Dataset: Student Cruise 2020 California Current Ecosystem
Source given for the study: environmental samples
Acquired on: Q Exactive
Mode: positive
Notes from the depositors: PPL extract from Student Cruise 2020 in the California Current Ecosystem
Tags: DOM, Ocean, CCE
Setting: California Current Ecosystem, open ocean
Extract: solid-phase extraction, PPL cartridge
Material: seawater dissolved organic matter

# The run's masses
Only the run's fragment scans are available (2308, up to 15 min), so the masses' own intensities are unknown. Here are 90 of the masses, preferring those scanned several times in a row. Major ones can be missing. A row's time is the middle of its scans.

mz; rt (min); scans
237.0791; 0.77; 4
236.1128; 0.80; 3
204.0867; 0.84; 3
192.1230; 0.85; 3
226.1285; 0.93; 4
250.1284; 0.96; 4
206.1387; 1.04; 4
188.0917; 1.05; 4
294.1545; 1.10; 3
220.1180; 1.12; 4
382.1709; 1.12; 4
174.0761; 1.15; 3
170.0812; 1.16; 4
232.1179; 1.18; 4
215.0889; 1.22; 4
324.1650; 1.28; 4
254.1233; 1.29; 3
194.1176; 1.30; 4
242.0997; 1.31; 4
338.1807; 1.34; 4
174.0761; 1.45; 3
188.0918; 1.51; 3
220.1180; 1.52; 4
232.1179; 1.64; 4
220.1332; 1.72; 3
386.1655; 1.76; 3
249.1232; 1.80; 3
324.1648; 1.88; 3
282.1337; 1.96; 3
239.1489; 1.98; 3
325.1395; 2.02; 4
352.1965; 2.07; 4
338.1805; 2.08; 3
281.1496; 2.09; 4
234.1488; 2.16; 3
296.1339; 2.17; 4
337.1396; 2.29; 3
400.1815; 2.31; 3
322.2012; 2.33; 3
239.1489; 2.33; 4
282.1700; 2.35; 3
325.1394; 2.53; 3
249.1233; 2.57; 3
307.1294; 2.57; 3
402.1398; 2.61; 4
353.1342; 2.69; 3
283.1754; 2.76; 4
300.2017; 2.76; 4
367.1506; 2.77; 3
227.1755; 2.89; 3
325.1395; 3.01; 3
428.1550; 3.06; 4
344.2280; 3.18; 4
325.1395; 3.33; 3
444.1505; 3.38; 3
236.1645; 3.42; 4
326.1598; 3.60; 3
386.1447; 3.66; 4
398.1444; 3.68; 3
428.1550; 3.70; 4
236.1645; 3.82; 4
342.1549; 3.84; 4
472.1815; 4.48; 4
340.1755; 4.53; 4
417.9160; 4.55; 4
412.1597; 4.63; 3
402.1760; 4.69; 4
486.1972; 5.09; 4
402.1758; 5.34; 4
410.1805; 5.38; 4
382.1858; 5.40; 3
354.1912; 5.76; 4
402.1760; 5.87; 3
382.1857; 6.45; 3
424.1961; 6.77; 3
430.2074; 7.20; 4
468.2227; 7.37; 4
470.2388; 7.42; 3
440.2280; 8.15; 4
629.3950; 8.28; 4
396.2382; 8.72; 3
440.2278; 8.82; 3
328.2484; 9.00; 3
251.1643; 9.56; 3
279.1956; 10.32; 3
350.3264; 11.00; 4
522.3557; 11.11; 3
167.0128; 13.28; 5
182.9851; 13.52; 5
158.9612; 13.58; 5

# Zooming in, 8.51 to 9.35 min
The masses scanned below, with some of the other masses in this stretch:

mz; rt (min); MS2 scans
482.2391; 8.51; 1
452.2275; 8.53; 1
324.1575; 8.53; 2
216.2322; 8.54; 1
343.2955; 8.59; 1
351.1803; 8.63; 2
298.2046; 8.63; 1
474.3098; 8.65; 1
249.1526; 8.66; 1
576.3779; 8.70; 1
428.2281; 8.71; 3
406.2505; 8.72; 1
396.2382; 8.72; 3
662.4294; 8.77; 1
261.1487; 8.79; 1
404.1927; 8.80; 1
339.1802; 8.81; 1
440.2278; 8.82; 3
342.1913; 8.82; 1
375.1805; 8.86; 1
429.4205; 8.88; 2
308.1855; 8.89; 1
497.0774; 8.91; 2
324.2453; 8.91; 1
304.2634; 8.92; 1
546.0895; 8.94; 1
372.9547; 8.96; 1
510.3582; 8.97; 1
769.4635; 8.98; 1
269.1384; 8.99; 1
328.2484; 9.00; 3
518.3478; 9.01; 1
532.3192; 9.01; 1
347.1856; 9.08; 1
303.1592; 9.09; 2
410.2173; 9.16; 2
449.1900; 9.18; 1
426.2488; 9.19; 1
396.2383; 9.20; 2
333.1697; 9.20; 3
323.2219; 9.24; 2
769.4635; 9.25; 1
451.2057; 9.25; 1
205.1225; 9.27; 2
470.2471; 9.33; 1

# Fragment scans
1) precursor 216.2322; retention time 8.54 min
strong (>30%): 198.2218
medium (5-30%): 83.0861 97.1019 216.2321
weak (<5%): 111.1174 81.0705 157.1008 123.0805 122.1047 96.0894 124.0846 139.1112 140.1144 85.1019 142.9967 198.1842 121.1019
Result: Tentatively the lipid SPB 13:0;O (C13H29NO, [M+H]+). (p = 0.59).
Peaks: 216.2321: precursor; 198.2218: C13H28N+ (loss of H2O); 97.1019: C7H13+; 83.0861: C6H11+

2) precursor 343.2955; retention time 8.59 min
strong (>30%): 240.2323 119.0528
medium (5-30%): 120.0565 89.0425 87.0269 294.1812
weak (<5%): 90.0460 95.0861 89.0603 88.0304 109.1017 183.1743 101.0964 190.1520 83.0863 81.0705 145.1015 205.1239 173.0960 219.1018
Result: Ion formula C19H39N2O3+; adduct and structure open. (p = 0.98). Class: Carboxylic acids and derivatives.
Peaks: 240.2323: C15H30NO+

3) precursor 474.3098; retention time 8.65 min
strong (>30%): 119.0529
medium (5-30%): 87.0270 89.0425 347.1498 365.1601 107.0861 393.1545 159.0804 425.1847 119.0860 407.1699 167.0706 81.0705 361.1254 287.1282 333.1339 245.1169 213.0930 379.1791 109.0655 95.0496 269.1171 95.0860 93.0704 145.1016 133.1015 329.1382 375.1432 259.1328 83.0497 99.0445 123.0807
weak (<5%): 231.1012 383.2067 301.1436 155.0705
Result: Small ions: 145.1016 C11H13+, 133.1015 C10H13+, 123.0807 C8H11O+, 119.0860 C9H11+, 109.0655 C7H9O+, 107.0861 C8H11+, 99.0445 C5H7O2+, 95.0860 C7H11+, 95.0496 C6H7O+, 93.0704 C7H9+, 83.0497 C5H7O+, 81.0705 C6H9+.

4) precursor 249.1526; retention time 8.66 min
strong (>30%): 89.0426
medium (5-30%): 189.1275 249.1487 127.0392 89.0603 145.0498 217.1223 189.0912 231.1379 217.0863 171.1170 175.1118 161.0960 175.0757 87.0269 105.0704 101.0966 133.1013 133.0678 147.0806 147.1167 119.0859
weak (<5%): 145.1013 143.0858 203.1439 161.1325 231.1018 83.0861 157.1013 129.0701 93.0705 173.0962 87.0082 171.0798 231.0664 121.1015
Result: Candidate ion formulas, none certain: C12H25O3S+ 0.33. Small ions: 101.0966 C6H13O+, 89.0603 C4H9O2+. Often a marker: 89.0603 (polyethylene glycol unit); isomers are possible.

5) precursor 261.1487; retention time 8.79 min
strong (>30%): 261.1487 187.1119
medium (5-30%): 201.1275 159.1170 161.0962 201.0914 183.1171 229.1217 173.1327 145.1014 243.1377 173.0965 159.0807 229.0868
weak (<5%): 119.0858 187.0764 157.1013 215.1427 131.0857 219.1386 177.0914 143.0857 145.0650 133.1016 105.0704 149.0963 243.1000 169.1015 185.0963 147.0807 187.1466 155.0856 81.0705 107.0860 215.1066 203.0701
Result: Ion formula C16H21O3+; adduct and structure open. (p = 1.00).
Peaks: 261.1487: precursor; 219.1386: C14H19O2+ (loss of C2H2O); 201.1275: C14H17O+ (loss of C2H4O2); 201.0914: C13H13O2+ (loss of C3H8O); 187.1119: C13H15O+ (loss of C3H6O2); 187.0764: C12H11O2+ (loss of C4H10O); 185.0963: C13H13O+ (loss of C3H8O2); 183.1171: C14H15+ (loss of C2H6O3); 177.0914: C11H13O2+ (loss of C5H8O); 173.1327: C13H17+ (loss of C3H4O3); 173.0965: C12H13O+ (loss of C4H8O2); 169.1015: C13H13+ (loss of C3H8O3); 161.0962: C11H13O+; 159.1170: C12H15+; 159.0807: C11H11O+; 157.1013: C12H13+; 155.0856: C12H11+; 149.0963: C10H13O+; 147.0807: C10H11O+; 145.1014: C11H13+; 145.0650: C10H9O+; 143.0857: C11H11+; 133.1016: C10H13+; 131.0857: C10H11+; 119.0858: C9H11+; 105.0704: C8H9+; 81.0705: C6H9+

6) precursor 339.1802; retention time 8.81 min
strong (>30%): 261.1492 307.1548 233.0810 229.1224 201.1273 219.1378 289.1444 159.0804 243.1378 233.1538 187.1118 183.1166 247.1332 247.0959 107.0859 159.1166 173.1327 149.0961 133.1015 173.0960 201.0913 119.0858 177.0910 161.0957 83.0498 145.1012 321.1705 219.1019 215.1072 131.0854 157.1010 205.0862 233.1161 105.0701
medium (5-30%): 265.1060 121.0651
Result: Likely formula C18H26O6 ([M+H]+, ion C18H27O6+). (p = 0.93).
Peaks: 321.1705: C18H25O5+ (loss of H2O); 307.1548: C17H23O5+ (loss of CH4O); 289.1444: C17H21O4+; 261.1492: C16H21O3+ (loss of C2H6O3); 247.1332: C15H19O3+ (loss of C3H8O3); 243.1378: C16H19O2+; 233.1538: C15H21O2+; 229.1224: C15H17O2+; 219.1378: C14H19O2+; 219.1019: C13H15O3+; 205.0862: C12H13O3+; 201.1273: C14H17O+; 187.1118: C13H15O+; 183.1166: C14H15+; 177.0910: C11H13O2+; 173.1327: C13H17+; 173.0960: C12H13O+; 161.0957: C11H13O+; 159.1166: C12H15+; 159.0804: C11H11O+; 157.1010: C12H13+; 149.0961: C10H13O+; 145.1012: C11H13+; 133.1015: C10H13+; 131.0854: C10H11+; 121.0651: C8H9O+; 119.0858: C9H11+; 107.0859: C8H11+; 105.0701: C8H9+; 83.0498: C5H7O+

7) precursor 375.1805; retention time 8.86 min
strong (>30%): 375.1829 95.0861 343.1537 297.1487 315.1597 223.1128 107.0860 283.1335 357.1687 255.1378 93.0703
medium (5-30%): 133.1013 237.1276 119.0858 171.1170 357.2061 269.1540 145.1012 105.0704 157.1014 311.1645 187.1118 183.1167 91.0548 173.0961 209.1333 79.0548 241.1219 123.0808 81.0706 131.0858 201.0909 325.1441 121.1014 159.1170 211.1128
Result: Ion formula C21H27O6+; adduct and structure open. (p = 0.99).
Peaks: 375.1829: precursor; 325.1441: C20H21O4+; 315.1597: C19H23O4+ (loss of C2H4O2); 311.1645: C20H23O3+ (loss of CH2O2 + H2O); 297.1487: C19H21O3+ (loss of C2H6O3); 283.1335: C18H19O3+ (loss of C3H8O3); 269.1540: C18H21O2+; 255.1378: C17H19O2+; 237.1276: C17H17O+; 223.1128: C16H15O+; 211.1128: C15H15O+; 209.1333: C16H17+; 201.0909: C13H13O2+; 187.1118: C13H15O+; 183.1167: C14H15+; 173.0961: C12H13O+; 171.1170: C13H15+; 159.1170: C12H15+; 157.1014: C12H13+; 145.1012: C11H13+; 133.1013: C10H13+; 131.0858: C10H11+; 123.0808: C8H11O+; 121.1014: C9H13+; 119.0858: C9H11+; 107.0860: C8H11+; 105.0704: C8H9+; 95.0861: C7H11+; 93.0703: C7H9+; 91.0548: C7H7+; 81.0706: C6H9+; 79.0548: C6H7+

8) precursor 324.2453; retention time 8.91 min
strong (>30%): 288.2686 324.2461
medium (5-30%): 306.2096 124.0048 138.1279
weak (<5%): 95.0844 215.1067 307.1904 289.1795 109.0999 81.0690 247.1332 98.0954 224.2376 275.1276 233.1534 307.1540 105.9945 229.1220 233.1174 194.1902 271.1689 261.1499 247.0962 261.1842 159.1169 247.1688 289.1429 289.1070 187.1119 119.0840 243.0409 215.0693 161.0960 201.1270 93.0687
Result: Ion formula probably C20H35ClN+. (p = 0.54).
Possible structures for C20H34ClN [M+H]+ (probability): ClC1CCCC(CN2CCCC3C4CCCCC4CCC32)C1 (0.13); ClC1CCC(CN2CCCC3C4CCCCC4CCC32)CC1 (0.05); not listed (0.82)
Peaks: 324.2461: precursor; 288.2686: C20H34N+ (loss of HCl); 138.1279: C9H16N+

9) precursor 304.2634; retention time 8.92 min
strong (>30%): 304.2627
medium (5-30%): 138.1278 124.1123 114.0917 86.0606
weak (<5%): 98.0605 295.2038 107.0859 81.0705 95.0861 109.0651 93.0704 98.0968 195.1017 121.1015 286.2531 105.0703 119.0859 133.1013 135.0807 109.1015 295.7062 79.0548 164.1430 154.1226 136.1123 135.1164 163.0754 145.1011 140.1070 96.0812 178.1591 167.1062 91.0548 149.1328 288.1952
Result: Likely formula C20H33NO ([M+H]+, ion C20H34NO+). (p = 0.81).
Peaks: 304.2627: precursor; 286.2531: C20H32N+ (loss of H2O); 178.1591: C12H20N+; 164.1430: C11H18N+; 154.1226: C9H16NO+; 149.1328: C11H17+; 145.1011: C11H13+; 140.1070: C8H14NO+; 138.1278: C9H16N+; 136.1123: C9H14N+; 135.1164: C10H15+; 135.0807: C9H11O+; 133.1013: C10H13+; 124.1123: C8H14N+; 121.1015: C9H13+; 119.0859: C9H11+; 114.0917: C6H12NO+; 109.1015: C8H13+; 109.0651: C7H9O+; 107.0859: C8H11+; 105.0703: C8H9+; 98.0968: C6H12N+; 98.0605: C5H8NO+; 96.0812: C6H10N+; 95.0861: C7H11+; 93.0704: C7H9+; 91.0548: C7H7+; 86.0606: C4H8NO+; 81.0705: C6H9+; 79.0548: C6H7+

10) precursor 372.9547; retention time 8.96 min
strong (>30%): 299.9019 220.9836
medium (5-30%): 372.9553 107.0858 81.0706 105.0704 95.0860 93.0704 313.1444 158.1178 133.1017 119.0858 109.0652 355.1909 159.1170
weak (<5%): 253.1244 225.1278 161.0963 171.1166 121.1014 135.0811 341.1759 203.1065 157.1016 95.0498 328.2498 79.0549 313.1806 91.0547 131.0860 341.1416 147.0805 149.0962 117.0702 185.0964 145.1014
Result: Likely formula C13H14Br2N2O ([M+H]+, ion C13H15Br2N2O+). (p = 0.96). Class: Indoles and derivatives.
Peaks: 372.9553: precursor; 299.9019: C10H8Br2N+ (loss of C3H7NO); 220.9836: C10H8BrN+•; 171.1166: C13H15+; 161.0963: C11H13O+; 159.1170: C12H15+; 157.1016: C12H13+; 147.0805: C10H11O+; 135.0811: C9H11O+; 133.1017: C10H13+; 131.0860: C10H11+; 121.1014: C9H13+; 119.0858: C9H11+; 109.0652: C7H9O+; 107.0858: C8H11+; 105.0704: C8H9+; 95.0860: C7H11+; 95.0498: C6H7O+; 93.0704: C7H9+; 91.0547: C7H7+; 81.0706: C6H9+; 79.0549: C6H7+

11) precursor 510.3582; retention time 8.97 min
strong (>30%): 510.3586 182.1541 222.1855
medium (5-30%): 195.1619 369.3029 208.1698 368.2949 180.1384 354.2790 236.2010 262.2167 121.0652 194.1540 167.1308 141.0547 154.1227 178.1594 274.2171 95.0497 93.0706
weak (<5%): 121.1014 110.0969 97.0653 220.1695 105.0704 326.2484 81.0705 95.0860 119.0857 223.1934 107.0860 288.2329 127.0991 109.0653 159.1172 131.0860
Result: Ion formula probably C32H48NO4+. (p = 0.80).
Peaks: 510.3586: precursor; 369.3029: C25H39NO+•; 368.2949: C25H38NO+; 326.2484: C22H32NO+; 288.2329: C19H30NO+; 274.2171: C18H28NO+; 262.2167: C17H28NO+; 236.2010: C15H26NO+; 222.1855: C14H24NO+; 220.1695: C14H22NO+; 208.1698: C13H22NO+; 194.1540: C12H20NO+; 182.1541: C11H20NO+; 180.1384: C11H18NO+; 178.1594: C12H20N+; 159.1172: C12H15+; 154.1227: C9H16NO+; 141.0547: C7H9O3+; 131.0860: C10H11+; 121.1014: C9H13+; 121.0652: C8H9O+; 119.0857: C9H11+; 110.0969: C7H12N+; 109.0653: C7H9O+; 107.0860: C8H11+; 105.0704: C8H9+; 97.0653: C6H9O+; 95.0860: C7H11+; 95.0497: C6H7O+; 93.0706: C7H9+; 81.0705: C6H9+

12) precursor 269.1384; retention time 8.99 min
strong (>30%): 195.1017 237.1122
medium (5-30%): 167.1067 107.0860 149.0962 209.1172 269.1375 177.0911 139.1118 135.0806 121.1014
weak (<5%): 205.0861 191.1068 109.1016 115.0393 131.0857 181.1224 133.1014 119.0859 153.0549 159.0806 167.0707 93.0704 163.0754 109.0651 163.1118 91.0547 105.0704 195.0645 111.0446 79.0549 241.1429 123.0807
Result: Ion formula C14H21O5+; adduct and structure open. (p = 1.00).
Peaks: 269.1375: precursor; 237.1122: C13H17O4+ (loss of CH4O); 209.1172: C12H17O3+ (loss of C2H4O2); 205.0861: C12H13O3+; 195.1017: C11H15O3+ (loss of C3H6O2); 177.0911: C11H13O2+ (loss of C3H8O3); 167.1067: C10H15O2+; 149.0962: C10H13O+; 139.1118: C9H15O+; 135.0806: C9H11O+; 121.1014: C9H13+; 107.0860: C8H11+

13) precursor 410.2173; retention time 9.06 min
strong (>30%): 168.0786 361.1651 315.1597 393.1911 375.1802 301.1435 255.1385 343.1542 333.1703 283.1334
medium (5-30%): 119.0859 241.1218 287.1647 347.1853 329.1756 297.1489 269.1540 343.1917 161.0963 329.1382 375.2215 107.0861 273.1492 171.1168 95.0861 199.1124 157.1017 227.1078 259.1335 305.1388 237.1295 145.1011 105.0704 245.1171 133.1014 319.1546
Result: Likely formula C21H28O7 ([M+NH4]+, ion C21H32NO7+). (p = 0.95).
Peaks: 393.1911: C21H29O7+ (loss of NH3); 361.1651: C20H25O6+; 343.1542: C20H23O5+; 333.1703: C19H25O5+ (loss of C2H7NO2); 329.1756: C20H25O4+; 319.1546: C18H23O5+ (loss of C3H9NO2); 315.1597: C19H23O4+; 305.1388: C17H21O5+; 301.1435: C18H21O4+; 297.1489: C19H21O3+; 287.1647: C18H23O3+; 283.1334: C18H19O3+; 273.1492: C17H21O3+; 269.1540: C18H21O2+; 259.1335: C16H19O3+; 245.1171: C15H17O3+; 199.1124: C14H15O+; 171.1168: C13H15+; 168.0786: C9H12O3+•; 161.0963: C11H13O+; 157.1017: C12H13+; 145.1011: C11H13+; 133.1014: C10H13+; 119.0859: C9H11+; 107.0861: C8H11+; 105.0704: C8H9+; 95.0861: C7H11+

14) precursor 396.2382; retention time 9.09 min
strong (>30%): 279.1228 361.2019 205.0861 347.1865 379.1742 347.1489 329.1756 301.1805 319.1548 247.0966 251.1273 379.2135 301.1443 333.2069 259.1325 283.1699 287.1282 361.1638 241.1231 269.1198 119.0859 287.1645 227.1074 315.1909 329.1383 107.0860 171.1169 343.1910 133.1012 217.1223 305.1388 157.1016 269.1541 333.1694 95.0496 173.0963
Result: Likely formula C21H30O6 ([M+NH4]+, ion C21H34NO6+). (p = 0.97).
Peaks: 379.2135: C21H31O6+ (loss of NH3); 361.2019: C21H29O5+ (loss of H2O + NH3); 347.1865: C20H27O5+; 343.1910: C21H27O4+ (loss of 2 H2O + NH3); 333.2069: C20H29O4+ (loss of CH5NO2); 329.1756: C20H25O4+; 319.1548: C18H23O5+; 301.1805: C19H25O3+; 301.1443: C18H21O4+; 287.1645: C18H23O3+; 283.1699: C19H23O2+; 279.1228: C15H19O5+; 269.1541: C18H21O2+; 217.1223: C14H17O2+; 205.0861: C12H13O3+; 173.0963: C12H13O+; 171.1169: C13H15+; 157.1016: C12H13+; 133.1012: C10H13+; 119.0859: C9H11+; 107.0860: C8H11+; 95.0496: C6H7O+

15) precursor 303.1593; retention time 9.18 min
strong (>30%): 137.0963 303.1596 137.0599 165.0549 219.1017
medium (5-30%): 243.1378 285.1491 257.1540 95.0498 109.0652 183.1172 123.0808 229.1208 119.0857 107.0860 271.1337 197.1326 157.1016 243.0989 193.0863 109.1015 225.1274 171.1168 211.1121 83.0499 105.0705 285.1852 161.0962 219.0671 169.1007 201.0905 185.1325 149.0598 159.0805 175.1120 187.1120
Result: Ion formula C18H23O4+; adduct and structure open. (p = 1.00).
Peaks: 303.1596: precursor; 285.1491: C18H21O3+ (loss of H2O); 271.1337: C17H19O3+ (loss of CH4O); 257.1540: C17H21O2+ (loss of CH2O2); 225.1274: C16H17O+ (loss of C2H6O3); 219.1017: C13H15O3+ (loss of C5H8O); 211.1121: C15H15O+ (loss of C3H8O3); 197.1326: C15H17+; 193.0863: C11H13O3+; 187.1120: C13H15O+; 185.1325: C14H17+; 183.1172: C14H15+; 175.1120: C12H15O+; 171.1168: C13H15+; 165.0549: C9H9O3+; 161.0962: C11H13O+; 159.0805: C11H11O+; 157.1016: C12H13+; 149.0598: C9H9O2+; 137.0963: C9H13O+; 137.0599: C8H9O2+; 123.0808: C8H11O+; 119.0857: C9H11+; 109.1015: C8H13+; 109.0652: C7H9O+; 107.0860: C8H11+; 105.0705: C8H9+; 95.0498: C6H7O+; 83.0499: C5H7O+

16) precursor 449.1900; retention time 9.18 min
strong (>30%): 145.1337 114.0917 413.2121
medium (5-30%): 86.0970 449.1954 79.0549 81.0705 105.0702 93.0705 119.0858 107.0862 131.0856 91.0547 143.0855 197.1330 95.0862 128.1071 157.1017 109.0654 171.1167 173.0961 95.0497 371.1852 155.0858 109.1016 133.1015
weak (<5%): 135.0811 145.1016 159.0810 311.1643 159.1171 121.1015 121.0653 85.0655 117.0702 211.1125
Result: Small ions: 173.0961 C12H13O+, 157.1017 C12H13+, 155.0858 C12H11+, 145.1337 C7H17N2O+, 133.1015 C10H13+, 131.0856 C10H11+, 128.1071 C7H14NO+, 119.0858 C9H11+, 114.0917 C6H12NO+, 109.1016 C8H13+, 109.0654 C7H9O+, 107.0862 C8H11+, 105.0702 C8H9+, 95.0862 C7H11+, 95.0497 C6H7O+, 93.0705 C7H9+, 91.0547 C7H7+, 86.0970 C5H12N+, 81.0705 C6H9+, 79.0549 C6H7+. Often a marker: 86.0970 (leucine or isoleucine immonium); isomers are possible.

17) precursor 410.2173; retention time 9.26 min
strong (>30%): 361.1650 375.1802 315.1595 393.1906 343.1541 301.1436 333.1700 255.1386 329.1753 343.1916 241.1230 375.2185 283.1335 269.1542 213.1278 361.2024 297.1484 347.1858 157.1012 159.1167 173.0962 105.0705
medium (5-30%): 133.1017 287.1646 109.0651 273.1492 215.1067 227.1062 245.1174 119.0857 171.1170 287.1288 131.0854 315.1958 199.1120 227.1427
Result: Likely formula C21H28O7 ([M+NH4]+, ion C21H32NO7+). (p = 0.97).
Peaks: 361.1650: C20H25O6+; 347.1858: C20H27O5+ (loss of CH5NO2); 343.1541: C20H23O5+; 333.1700: C19H25O5+ (loss of C2H7NO2); 329.1753: C20H25O4+; 315.1958: C20H27O3+ (loss of CH5NO4); 315.1595: C19H23O4+; 301.1436: C18H21O4+; 287.1646: C18H23O3+; 283.1335: C18H19O3+; 273.1492: C17H21O3+; 269.1542: C18H21O2+; 245.1174: C15H17O3+; 215.1067: C14H15O2+; 213.1278: C15H17O+; 199.1120: C14H15O+; 173.0962: C12H13O+; 171.1170: C13H15+; 159.1167: C12H15+; 157.1012: C12H13+; 133.1017: C10H13+; 131.0854: C10H11+; 119.0857: C9H11+; 109.0651: C7H9O+; 105.0705: C8H9+

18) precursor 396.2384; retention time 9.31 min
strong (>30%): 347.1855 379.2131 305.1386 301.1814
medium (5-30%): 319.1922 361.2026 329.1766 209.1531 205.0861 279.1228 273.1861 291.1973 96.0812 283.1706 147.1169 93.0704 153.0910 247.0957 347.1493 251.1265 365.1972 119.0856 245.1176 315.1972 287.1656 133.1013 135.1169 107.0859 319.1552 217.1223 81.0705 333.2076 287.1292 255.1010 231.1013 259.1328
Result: Likely formula C21H30O6 ([M+NH4]+, ion C21H34NO6+). (p = 0.97).
Peaks: 379.2131: C21H31O6+ (loss of NH3); 365.1972: C20H29O6+ (loss of CH5N); 361.2026: C21H29O5+ (loss of H2O + NH3); 347.1855: C20H27O5+; 333.2076: C20H29O4+ (loss of CH5NO2); 329.1766: C20H25O4+; 319.1922: C19H27O4+ (loss of C2H7NO2); 319.1552: C18H23O5+; 315.1972: C20H27O3+; 301.1814: C19H25O3+; 291.1973: C18H27O3+; 287.1656: C18H23O3+; 283.1706: C19H23O2+; 279.1228: C15H19O5+; 273.1861: C18H25O2+; 217.1223: C14H17O2+; 205.0861: C12H13O3+; 153.0910: C9H13O2+; 147.1169: C11H15+; 135.1169: C10H15+; 133.1013: C10H13+; 119.0856: C9H11+; 107.0859: C8H11+; 93.0704: C7H9+; 81.0705: C6H9+

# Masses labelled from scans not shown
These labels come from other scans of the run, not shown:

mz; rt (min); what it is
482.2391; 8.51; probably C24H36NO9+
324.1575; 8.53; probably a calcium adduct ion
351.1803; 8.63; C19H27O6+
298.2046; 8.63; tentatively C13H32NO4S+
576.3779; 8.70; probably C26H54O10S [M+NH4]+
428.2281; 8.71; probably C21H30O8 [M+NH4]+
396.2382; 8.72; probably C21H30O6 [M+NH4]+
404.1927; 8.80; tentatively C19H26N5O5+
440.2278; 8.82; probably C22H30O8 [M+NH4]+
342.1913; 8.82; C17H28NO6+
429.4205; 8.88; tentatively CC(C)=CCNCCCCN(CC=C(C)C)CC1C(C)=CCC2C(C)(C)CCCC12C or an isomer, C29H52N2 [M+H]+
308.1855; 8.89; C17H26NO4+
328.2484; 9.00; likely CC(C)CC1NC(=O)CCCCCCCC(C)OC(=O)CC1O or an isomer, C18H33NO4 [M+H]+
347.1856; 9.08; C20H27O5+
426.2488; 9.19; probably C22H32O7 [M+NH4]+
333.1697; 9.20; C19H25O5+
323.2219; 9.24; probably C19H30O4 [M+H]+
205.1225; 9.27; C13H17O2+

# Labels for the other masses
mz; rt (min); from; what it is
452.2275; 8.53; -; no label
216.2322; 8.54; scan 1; tentatively SPB 13:0;O, C13H29NO [M+H]+
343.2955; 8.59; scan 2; C19H39N2O3+
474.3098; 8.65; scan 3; no label
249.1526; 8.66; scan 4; no label
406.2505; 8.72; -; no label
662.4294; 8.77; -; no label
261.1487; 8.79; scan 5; C16H21O3+
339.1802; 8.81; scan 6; probably C18H26O6 [M+H]+
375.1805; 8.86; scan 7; C21H27O6+
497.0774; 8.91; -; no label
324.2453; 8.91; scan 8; tentatively C20H35ClN+
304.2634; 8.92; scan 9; probably C20H33NO [M+H]+
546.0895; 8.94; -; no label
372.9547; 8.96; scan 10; probably C13H14Br2N2O [M+H]+
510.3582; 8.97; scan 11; tentatively C32H48NO4+
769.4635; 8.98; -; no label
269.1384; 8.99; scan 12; C14H21O5+
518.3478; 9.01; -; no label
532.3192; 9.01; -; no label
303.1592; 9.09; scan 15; C18H23O4+
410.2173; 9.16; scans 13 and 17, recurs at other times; probably C21H28O7 [M+NH4]+ (perhaps background, or a peak's tail)
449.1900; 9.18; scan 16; no label
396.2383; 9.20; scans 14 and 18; probably C21H30O6 [M+NH4]+
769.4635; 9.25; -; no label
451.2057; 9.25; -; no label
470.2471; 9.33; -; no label